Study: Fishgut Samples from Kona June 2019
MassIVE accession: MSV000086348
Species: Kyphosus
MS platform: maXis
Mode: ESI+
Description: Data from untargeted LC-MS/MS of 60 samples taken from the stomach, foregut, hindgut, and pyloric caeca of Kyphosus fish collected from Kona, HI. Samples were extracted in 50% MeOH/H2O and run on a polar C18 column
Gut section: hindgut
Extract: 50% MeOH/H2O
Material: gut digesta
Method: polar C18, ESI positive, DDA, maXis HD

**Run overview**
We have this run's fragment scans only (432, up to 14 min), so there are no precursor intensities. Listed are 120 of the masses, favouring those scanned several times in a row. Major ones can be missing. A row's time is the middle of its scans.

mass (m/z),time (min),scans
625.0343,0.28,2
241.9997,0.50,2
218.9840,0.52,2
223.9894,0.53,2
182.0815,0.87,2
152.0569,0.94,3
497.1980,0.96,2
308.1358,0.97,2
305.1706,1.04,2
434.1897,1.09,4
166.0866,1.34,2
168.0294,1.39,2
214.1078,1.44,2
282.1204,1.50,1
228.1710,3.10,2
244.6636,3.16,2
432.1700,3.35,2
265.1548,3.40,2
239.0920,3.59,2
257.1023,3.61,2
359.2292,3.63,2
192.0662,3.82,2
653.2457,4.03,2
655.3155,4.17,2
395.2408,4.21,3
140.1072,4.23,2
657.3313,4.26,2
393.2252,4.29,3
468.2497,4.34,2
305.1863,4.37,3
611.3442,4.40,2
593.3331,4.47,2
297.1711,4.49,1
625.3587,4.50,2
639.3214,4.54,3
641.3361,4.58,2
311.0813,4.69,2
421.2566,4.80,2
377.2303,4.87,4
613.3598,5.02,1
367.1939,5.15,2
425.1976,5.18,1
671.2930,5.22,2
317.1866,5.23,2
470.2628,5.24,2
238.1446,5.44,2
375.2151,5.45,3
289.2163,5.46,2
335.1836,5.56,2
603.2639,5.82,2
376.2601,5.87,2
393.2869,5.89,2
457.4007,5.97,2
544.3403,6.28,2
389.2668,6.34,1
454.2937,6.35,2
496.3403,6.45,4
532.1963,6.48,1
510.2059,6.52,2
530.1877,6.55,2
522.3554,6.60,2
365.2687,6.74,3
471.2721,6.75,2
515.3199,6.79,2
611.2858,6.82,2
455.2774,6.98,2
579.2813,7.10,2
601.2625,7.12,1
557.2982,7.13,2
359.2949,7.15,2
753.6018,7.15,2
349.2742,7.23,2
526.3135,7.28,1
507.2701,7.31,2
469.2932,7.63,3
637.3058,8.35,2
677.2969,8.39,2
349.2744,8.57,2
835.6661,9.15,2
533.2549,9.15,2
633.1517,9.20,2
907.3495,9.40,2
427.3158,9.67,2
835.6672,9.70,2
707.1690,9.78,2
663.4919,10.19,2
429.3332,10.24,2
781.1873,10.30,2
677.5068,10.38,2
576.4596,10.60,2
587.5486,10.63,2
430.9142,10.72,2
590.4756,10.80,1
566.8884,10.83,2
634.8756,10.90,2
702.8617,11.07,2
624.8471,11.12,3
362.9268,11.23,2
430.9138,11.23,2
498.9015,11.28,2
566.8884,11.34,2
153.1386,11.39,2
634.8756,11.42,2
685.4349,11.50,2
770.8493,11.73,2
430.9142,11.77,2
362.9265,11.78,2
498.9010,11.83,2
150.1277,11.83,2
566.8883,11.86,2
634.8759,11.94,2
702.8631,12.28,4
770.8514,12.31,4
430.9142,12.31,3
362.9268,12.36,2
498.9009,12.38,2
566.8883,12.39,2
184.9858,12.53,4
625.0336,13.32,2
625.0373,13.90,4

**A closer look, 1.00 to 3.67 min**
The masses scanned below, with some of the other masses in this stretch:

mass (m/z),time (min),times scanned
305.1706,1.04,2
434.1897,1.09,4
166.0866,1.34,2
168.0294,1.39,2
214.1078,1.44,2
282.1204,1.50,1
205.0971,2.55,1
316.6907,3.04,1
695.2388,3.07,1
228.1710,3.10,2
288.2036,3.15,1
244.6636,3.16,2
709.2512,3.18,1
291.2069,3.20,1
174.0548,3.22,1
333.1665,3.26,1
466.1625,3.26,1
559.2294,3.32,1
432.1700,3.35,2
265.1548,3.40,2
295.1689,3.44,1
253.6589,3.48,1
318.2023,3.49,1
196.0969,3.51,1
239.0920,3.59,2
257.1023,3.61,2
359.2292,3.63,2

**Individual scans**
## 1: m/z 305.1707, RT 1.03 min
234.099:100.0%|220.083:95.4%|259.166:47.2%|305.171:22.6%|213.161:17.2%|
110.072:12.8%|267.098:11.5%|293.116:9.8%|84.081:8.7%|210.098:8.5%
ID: Fragments with one fitting formula: 84.081 C5H10N+. No confident formula. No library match.

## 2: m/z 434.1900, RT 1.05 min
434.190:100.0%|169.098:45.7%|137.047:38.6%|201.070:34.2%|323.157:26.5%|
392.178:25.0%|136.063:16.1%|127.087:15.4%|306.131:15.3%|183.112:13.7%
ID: Mass differences fit C2H2O to 392.178. Fragments with one fitting formula: 127.087 C6H11N2O+. Candidate ion formulas, none certain: C19H29N3NaO7+ 0.17. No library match.

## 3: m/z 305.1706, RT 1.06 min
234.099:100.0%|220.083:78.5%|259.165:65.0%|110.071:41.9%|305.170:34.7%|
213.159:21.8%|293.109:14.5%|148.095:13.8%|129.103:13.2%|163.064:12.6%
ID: Mass differences fit CH2O2 to 259.165. Fragments with one fitting formula: 129.103 C6H13N2O+, 110.071 C5H8N3+. Commonly read as 110.071 (histidine immonium), though other structures fit. No confident formula. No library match.

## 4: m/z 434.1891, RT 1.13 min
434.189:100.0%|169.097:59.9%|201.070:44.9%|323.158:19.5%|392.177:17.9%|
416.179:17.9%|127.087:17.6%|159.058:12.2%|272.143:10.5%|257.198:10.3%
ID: Mass differences fit H2O to 416.179, C2H2O to 392.177. Fragments with one fitting formula: 127.087 C6H11N2O+. Candidate ion formulas, none certain: C19H29N3NaO7+ 0.16; C25H28N3O2S+ 0.10. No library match.

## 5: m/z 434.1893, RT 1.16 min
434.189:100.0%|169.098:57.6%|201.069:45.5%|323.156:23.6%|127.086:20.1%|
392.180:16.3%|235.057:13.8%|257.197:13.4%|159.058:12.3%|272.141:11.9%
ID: Mass differences fit C2H2O to 392.180. Candidate ion formulas, none certain: C22H26F2N3O4+ 0.17. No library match.

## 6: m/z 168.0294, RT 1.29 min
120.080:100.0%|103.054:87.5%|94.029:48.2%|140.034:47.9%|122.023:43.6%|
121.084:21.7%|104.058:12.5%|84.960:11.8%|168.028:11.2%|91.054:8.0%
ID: Ion C7H6NO4+, likely [M+H]+ of C7H5NO4; structure open. Some main peaks are unassigned, so the spectrum may be mixed.

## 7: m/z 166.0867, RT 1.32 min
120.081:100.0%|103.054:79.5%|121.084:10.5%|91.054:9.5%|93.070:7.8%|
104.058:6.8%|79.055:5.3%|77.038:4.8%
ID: C9H11NO2, seen as [M+H]+. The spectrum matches Phenylalanine, NC(Cc1ccccc1)C(=O)O (MSI level 2).
Peak formulas, by exact mass: m/z 120.081 C8H10N+ phenylalanine immonium; m/z 103.054 C8H7+ loss of CH5NO2; m/z 93.070 C7H9+ (*Cc1ccccc1); m/z 91.054 C7H7+ benzyl/tropylium; m/z 79.055 C6H7+ (*c1ccccc1)

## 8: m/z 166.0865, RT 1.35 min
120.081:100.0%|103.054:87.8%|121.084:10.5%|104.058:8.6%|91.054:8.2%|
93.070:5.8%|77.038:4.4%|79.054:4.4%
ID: Neutral formula C9H11NO2 ([M+H]+); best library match Phenylalanine, SMILES NC(Cc1ccccc1)C(=O)O.
Peak formulas, by exact mass: m/z 120.081 C8H10N+ phenylalanine immonium; m/z 103.054 C8H7+ loss of CH5NO2; m/z 93.070 C7H9+ (*Cc1ccccc1); m/z 91.054 C7H7+ benzyl/tropylium; m/z 79.054 C6H7+ (*c1ccccc1)

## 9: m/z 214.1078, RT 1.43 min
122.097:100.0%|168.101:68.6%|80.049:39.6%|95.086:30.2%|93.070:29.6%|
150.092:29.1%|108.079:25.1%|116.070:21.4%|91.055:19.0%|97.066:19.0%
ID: Formula C10H15NO4, ion [M+H]+. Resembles kainic acid (C=C(C)C1CNC(C(=O)O)C1CC(=O)O) but not peak for peak; possibly an isomer.
Peak formulas, by exact mass: m/z 168.101 C9H14NO2+ loss of CH2O2; m/z 150.092 C9H12NO+ loss of CH2O2 + H2O; m/z 122.097 C8H12N+ loss of C2H4O4; m/z 95.086 C7H11+; m/z 93.070 C7H9+; m/z 80.049 C5H6N+

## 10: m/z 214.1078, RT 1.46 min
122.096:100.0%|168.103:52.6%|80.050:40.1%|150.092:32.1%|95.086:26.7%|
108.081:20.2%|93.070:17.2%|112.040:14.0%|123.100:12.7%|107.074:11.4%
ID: Tentative: kainic acid (C10H15NO4, [M+H]+), C(=O)(O)C1NCC(C(=C)C)C1CC(=O)O, or a close isomer. Belongs to Organic acids and derivatives > Carboxylic acids and derivatives.
Peak formulas, by exact mass: m/z 168.103 C9H14NO2+ loss of CH2O2; m/z 150.092 C9H12NO+ loss of CH2O2 + H2O; m/z 122.096 C8H12N+ loss of C2H4O4; m/z 112.040 C5H6NO2+; m/z 108.081 C7H10N+; m/z 95.086 C7H11+; m/z 93.070 C7H9+; m/z 80.050 C5H6N+

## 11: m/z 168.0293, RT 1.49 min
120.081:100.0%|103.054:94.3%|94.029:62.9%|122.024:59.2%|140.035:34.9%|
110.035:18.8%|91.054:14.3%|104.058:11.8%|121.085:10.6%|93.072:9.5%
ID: Ion C7H6NO4+, likely [M+H]+ of C7H5NO4; structure open. Some main peaks are unassigned, so the spectrum may be mixed.

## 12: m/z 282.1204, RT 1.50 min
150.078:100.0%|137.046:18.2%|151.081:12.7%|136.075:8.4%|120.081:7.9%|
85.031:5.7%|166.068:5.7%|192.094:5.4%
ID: Ion formula C11H16N5O4+; adduct and structure open. (p = 1.00).
Peak formulas, by exact mass: m/z 150.078 C6H8N5+; m/z 137.046 C5H5N4O+; m/z 120.081 C8H10N+

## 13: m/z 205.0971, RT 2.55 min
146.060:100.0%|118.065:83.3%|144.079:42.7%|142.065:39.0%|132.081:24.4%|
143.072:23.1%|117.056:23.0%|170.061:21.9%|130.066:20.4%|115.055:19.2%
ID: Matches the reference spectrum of Tryptophan. Formula C11H12N2O2, ion [M+H]+, structure NC(Cc1c[nH]c2ccccc12)C(=O)O.
Peak formulas, by exact mass: m/z 170.061 C11H8NO+ loss of H2O + NH3; m/z 146.060 C9H8NO+ loss of C2H5NO; m/z 142.065 C10H8N+ loss of CH5NO2; m/z 132.081 C9H10N+ (*Cc1c[nH]c2ccccc12); m/z 130.066 C9H8N+ indolylmethyl (quinolinium); m/z 118.065 C8H8N+ (*c1c[nH]c2ccccc12); m/z 115.055 C9H7+ loss of C2H6N2O2

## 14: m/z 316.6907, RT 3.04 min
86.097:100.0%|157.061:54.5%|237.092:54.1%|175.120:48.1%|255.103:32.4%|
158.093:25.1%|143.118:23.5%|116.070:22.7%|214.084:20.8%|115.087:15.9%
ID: Fragments with one fitting formula: 116.070 C5H10NO2+, 115.087 C5H11N2O+, 86.097 C5H12N+. Commonly read as 86.097 (leucine or isoleucine immonium), though other structures fit. No confident formula. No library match.

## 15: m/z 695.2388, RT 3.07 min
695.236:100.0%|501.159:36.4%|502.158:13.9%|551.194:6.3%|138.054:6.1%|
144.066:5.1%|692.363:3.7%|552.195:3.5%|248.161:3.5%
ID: Fragments with one fitting formula: 144.066 C6H10NO3+. Candidate ion formulas, none certain: C23H44N4O18P+ 0.29. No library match.

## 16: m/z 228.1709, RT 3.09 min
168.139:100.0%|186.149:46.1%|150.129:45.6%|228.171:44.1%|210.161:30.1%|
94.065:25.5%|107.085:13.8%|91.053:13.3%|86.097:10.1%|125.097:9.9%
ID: Tentative composition C11H22N3O2+. (p = 0.80).
Peak formulas, by exact mass: m/z 228.171 precursor; m/z 210.161 C11H20N3O+ loss of H2O; m/z 186.149 C10H20NO2+ loss of CH2N2; m/z 168.139 C10H18NO+ loss of CH4N2O; m/z 150.129 C10H16N+ loss of CH6N2O2; m/z 125.097 C8H13O+; m/z 107.085 C8H11+; m/z 94.065 C6H8N+; m/z 91.053 C7H7+; m/z 86.097 C5H12N+

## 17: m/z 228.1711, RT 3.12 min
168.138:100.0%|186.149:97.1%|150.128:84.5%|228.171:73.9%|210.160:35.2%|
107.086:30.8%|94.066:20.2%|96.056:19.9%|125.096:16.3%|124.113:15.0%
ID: Tentative composition C11H22N3O2+. (p = 0.80).
Peak formulas, by exact mass: m/z 228.171 precursor; m/z 210.160 C11H20N3O+ loss of H2O; m/z 186.149 C10H20NO2+ loss of CH2N2; m/z 168.138 C10H18NO+ loss of CH4N2O; m/z 150.128 C10H16N+ loss of CH6N2O2; m/z 125.096 C8H13O+; m/z 124.113 C8H14N+; m/z 107.086 C8H11+; m/z 96.056 C4H6N3+; m/z 94.066 C6H8N+

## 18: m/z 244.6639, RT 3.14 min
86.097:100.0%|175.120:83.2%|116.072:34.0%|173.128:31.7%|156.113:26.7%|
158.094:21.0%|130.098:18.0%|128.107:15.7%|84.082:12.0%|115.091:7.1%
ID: No confident formula. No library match.

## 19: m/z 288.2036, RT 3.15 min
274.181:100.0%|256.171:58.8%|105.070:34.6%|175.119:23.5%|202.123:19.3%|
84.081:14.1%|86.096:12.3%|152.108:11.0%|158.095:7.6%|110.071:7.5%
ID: Fragments with one fitting formula: 152.108 C9H14NO+, 110.071 C5H8N3+, 105.070 C8H9+, 86.096 C5H12N+, 84.081 C5H10N+. No confident formula. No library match.

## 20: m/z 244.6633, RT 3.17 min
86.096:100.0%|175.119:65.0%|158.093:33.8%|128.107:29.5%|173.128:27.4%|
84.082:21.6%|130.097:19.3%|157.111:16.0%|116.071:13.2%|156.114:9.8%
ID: No confident formula. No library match.

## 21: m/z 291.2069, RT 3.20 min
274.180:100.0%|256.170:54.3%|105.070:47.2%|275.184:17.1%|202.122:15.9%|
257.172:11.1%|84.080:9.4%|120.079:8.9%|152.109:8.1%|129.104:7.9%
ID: Level 4: C17H26N2O2 | [M+H]+.
Peak formulas, by exact mass: m/z 274.180 C17H24NO2+ loss of NH3; m/z 256.170 C17H22NO+ loss of H2O + NH3; m/z 202.122 C13H16NO+ loss of C4H11NO; m/z 105.070 C8H9+; m/z 84.080 C5H10N+

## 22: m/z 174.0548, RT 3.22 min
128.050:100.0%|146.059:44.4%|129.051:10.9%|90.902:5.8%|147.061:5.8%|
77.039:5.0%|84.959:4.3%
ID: Mass differences fit CO to 146.059, CH2O2 to 128.050. Fragments with one fitting formula: 128.050 C9H6N+. No confident formula. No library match.

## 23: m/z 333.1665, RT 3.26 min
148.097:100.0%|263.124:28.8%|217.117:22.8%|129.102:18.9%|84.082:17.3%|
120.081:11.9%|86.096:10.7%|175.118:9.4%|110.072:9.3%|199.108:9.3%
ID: Tentative composition C14H25N2O7+. (p = 0.59).
Peak formulas, by exact mass: m/z 263.124 C10H19N2O6+ loss of C4H6O; m/z 199.108 C9H15N2O3+; m/z 148.097 C6H14NO3+; m/z 129.102 C6H13N2O+; m/z 120.081 C8H10N+; m/z 86.096 C5H12N+

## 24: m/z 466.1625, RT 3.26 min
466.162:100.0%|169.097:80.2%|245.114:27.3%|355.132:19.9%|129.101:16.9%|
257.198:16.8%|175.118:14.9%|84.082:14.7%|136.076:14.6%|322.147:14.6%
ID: Fragments with one fitting formula: 136.076 C8H10NO+, 84.082 C5H10N+. Commonly read as 136.076 (tyrosine immonium), 84.082 (lysine or pipecolate immonium), though other structures fit. No confident formula. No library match.

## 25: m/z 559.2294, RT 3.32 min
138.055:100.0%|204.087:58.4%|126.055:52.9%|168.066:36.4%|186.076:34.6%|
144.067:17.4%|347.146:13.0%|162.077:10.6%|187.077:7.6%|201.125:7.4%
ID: Ion C28H35N2O10+, likely [M+NH4]+ of C28H31NO10; structure open. (p = 0.77).
Peak formulas, by exact mass: m/z 347.146 C14H23N2O8+; m/z 204.087 C8H14NO5+; m/z 186.076 C8H12NO4+; m/z 168.066 C8H10NO3+; m/z 162.077 C6H12NO4+; m/z 138.055 C7H8NO2+; m/z 126.055 C6H8NO2+

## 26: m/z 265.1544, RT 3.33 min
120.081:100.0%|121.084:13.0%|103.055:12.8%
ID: [M+H]+ of C14H20N2O3; probably Phenylalanylvaline, CC(C)C(NC(=O)C(N)Cc1ccccc1)C(=O)O or a near isomer. (p = 0.76).
Peak formulas, by exact mass: m/z 120.081 C8H10N+; m/z 103.055 C8H7+

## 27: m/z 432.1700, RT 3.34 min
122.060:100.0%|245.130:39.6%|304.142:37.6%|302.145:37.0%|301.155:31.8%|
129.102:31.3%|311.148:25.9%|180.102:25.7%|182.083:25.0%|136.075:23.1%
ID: No confident formula. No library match.

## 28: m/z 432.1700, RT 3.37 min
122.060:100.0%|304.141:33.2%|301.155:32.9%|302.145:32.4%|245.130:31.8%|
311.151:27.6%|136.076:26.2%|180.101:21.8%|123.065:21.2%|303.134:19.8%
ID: Fragments with one fitting formula: 136.076 C8H10NO+, 122.060 C7H8NO+. Commonly read as 136.076 (tyrosine immonium), though other structures fit. No confident formula. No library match.

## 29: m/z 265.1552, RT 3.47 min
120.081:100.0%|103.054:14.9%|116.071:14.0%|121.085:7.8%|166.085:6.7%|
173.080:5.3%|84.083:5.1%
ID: Ion C14H21N2O3+, likely [M+H]+ of C14H20N2O3; structure open. (p = 0.98).
Peak formulas, by exact mass: m/z 120.081 C8H10N+; m/z 116.071 C5H10NO2+; m/z 103.054 C8H7+

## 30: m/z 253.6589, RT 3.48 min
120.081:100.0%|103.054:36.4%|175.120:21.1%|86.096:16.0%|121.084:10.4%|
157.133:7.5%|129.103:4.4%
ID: No confident formula. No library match.

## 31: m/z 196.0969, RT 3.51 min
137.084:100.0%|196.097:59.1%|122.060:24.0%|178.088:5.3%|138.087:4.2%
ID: Ion C10H14NO3+, likely [M+H]+ of C10H13NO3; structure open. (p = 0.92).
Peak formulas, by exact mass: m/z 196.097 precursor; m/z 137.084 C8H11NO+•; m/z 122.060 C7H8NO+ loss of C3H6O2
Structure candidates for C10H13NO3 [M+H]+, most likely first: 2-[(2-ethyl-6-methyl-3-pyridinyl)oxy]acetic acid, CCc1nc(C)ccc1OCC(=O)O 0.12; fenacetinol, CCOc1ccc(NC(=O)CO)cc1 0.05; not listed 0.83

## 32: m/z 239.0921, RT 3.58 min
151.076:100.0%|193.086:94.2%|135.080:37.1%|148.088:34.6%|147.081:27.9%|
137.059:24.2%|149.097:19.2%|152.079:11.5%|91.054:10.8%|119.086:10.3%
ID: Ion C12H15O5+, likely [M+H]+ of C12H14O5; structure open. (p = 0.75).
Peak formulas, by exact mass: m/z 193.086 C11H13O3+ loss of CH2O2; m/z 151.076 C9H11O2+ loss of C3H4O3; m/z 149.097 C10H13O+ loss of C2H2O4; m/z 148.088 C10H12O+•; m/z 147.081 C10H11O+ loss of C2H4O4; m/z 137.059 C8H9O2+; m/z 135.080 C9H11O+; m/z 119.086 C9H11+; m/z 91.054 C7H7+

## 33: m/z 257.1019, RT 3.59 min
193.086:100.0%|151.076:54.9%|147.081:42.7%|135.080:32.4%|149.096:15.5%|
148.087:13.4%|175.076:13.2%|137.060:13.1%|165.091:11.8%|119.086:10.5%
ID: Ion C12H17O6+, likely [M+H]+ of C12H16O6; structure open. (p = 0.93).
Peak formulas, by exact mass: m/z 193.086 C11H13O3+ loss of CH2O2 + H2O; m/z 175.076 C11H11O2+; m/z 165.091 C10H13O2+ loss of C2H4O4; m/z 151.076 C9H11O2+; m/z 149.096 C10H13O+; m/z 147.081 C10H11O+; m/z 137.060 C8H9O2+; m/z 135.080 C9H11O+; m/z 119.086 C9H11+
Structure candidates for C12H16O6 [M+H]+, most likely first: Paralactonic acid D, CC1C=C(CCC(=O)O)C(=O)OC1CCC(=O)O 0.07; CC1(C)CC(=O)C(C(CC(=O)O)C(=O)O)=C(O)C1 0.04; not listed 0.89

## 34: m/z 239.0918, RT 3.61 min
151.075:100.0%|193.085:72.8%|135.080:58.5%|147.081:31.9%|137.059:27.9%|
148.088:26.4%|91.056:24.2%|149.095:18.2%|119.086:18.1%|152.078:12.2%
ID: Elutes with scan 33, and the two masses fit one molecule, C12H16O6, as [M+H]+ there and [M+H-H2O]+ here. So this ion is probably C12H15O5+.
Peak formulas, by exact mass: m/z 193.085 C11H13O3+ loss of CH2O2; m/z 151.075 C9H11O2+ loss of C3H4O3; m/z 148.088 C10H12O+•; m/z 147.081 C10H11O+ loss of C2H4O4; m/z 137.059 C8H9O2+; m/z 135.080 C9H11O+; m/z 119.086 C9H11+

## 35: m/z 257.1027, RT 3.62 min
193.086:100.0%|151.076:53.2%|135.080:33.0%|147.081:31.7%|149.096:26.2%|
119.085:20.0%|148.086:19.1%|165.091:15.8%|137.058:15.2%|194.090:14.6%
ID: Ion C12H17O6+, likely [M+H]+ of C12H16O6; structure open. (p = 0.93).
Peak formulas, by exact mass: m/z 193.086 C11H13O3+ loss of CH2O2 + H2O; m/z 165.091 C10H13O2+ loss of C2H4O4; m/z 151.076 C9H11O2+; m/z 149.096 C10H13O+; m/z 147.081 C10H11O+; m/z 135.080 C9H11O+; m/z 119.085 C9H11+
Structure candidates for C12H16O6 [M+H]+, most likely first: Paralactonic acid D, CC1C=C(CCC(=O)O)C(=O)OC1CCC(=O)O 0.07; CC1(C)CC(=O)C(C(CC(=O)O)C(=O)O)=C(O)C1 0.04; not listed 0.89

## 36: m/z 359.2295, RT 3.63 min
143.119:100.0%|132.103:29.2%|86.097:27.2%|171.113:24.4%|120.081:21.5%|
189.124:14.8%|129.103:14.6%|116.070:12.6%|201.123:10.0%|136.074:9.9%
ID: Ion C16H31N4O5+, likely [M+H]+ of C16H30N4O5; structure open. (p = 0.94).
Peak formulas, by exact mass: m/z 201.123 C9H17N2O3+; m/z 189.124 C8H17N2O3+; m/z 171.113 C8H15N2O2+; m/z 143.119 C7H15N2O+; m/z 132.103 C6H14NO2+; m/z 129.103 C6H13N2O+; m/z 120.081 C8H10N+; m/z 116.070 C5H10NO2+; m/z 86.097 C5H12N+

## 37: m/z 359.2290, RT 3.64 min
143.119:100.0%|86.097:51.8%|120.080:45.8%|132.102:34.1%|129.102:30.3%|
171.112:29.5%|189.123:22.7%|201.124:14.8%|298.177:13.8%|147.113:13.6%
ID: Ion C16H31N4O5+, likely [M+H]+ of C16H30N4O5; structure open. (p = 0.94). Likely class: Polypeptides.
Peak formulas, by exact mass: m/z 298.177 C14H24N3O4+ loss of C2H7NO; m/z 201.124 C9H17N2O3+; m/z 189.123 C8H17N2O3+; m/z 171.112 C8H15N2O2+; m/z 147.113 C6H15N2O2+; m/z 143.119 C7H15N2O+; m/z 132.102 C6H14NO2+; m/z 129.102 C6H13N2O+; m/z 120.080 C8H10N+; m/z 86.097 C5H12N+

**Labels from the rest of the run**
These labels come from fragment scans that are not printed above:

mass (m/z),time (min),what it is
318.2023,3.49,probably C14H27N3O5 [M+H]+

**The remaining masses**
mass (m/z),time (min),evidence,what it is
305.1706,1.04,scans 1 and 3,unassigned
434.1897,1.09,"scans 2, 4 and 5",unassigned
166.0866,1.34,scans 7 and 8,"putatively Phenylalanine, C9H11NO2 [M+H]+"
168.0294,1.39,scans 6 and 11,probably C7H5NO4 [M+H]+ (the spectrum may be mixed)
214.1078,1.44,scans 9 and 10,"tentatively kainic acid or an isomer, C10H15NO4 [M+H]+"
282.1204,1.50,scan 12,C11H16N5O4+
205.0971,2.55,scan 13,"putatively Tryptophan, C11H12N2O2 [M+H]+"
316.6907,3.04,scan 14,unassigned
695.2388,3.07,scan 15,unassigned
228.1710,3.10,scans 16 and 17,tentatively C11H22N3O2+
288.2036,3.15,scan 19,unassigned
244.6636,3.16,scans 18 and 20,unassigned
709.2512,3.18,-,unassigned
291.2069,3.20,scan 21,probably C17H26N2O2 [M+H]+
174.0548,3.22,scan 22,unassigned
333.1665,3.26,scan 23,tentatively C14H25N2O7+
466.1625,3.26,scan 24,unassigned
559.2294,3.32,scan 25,probably C28H31NO10 [M+NH4]+
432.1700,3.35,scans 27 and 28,unassigned
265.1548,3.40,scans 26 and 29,"likely Phenylalanylvaline or an isomer, C14H20N2O3 [M+H]+"
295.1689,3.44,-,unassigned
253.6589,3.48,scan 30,unassigned
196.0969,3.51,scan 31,probably C10H13NO3 [M+H]+
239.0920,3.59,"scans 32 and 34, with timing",probably [M+H-H2O]+ of the molecule that gives 257.1023 (C12H16O6)
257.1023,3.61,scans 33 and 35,probably C12H16O6 [M+H]+
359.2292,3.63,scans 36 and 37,probably C16H30N4O5 [M+H]+

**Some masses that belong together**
- At 3.61 min, 2 masses probably come from one molecule, C12H16O6: 257.1023 [M+H]+ and 239.0920 [M+H-H2O]+.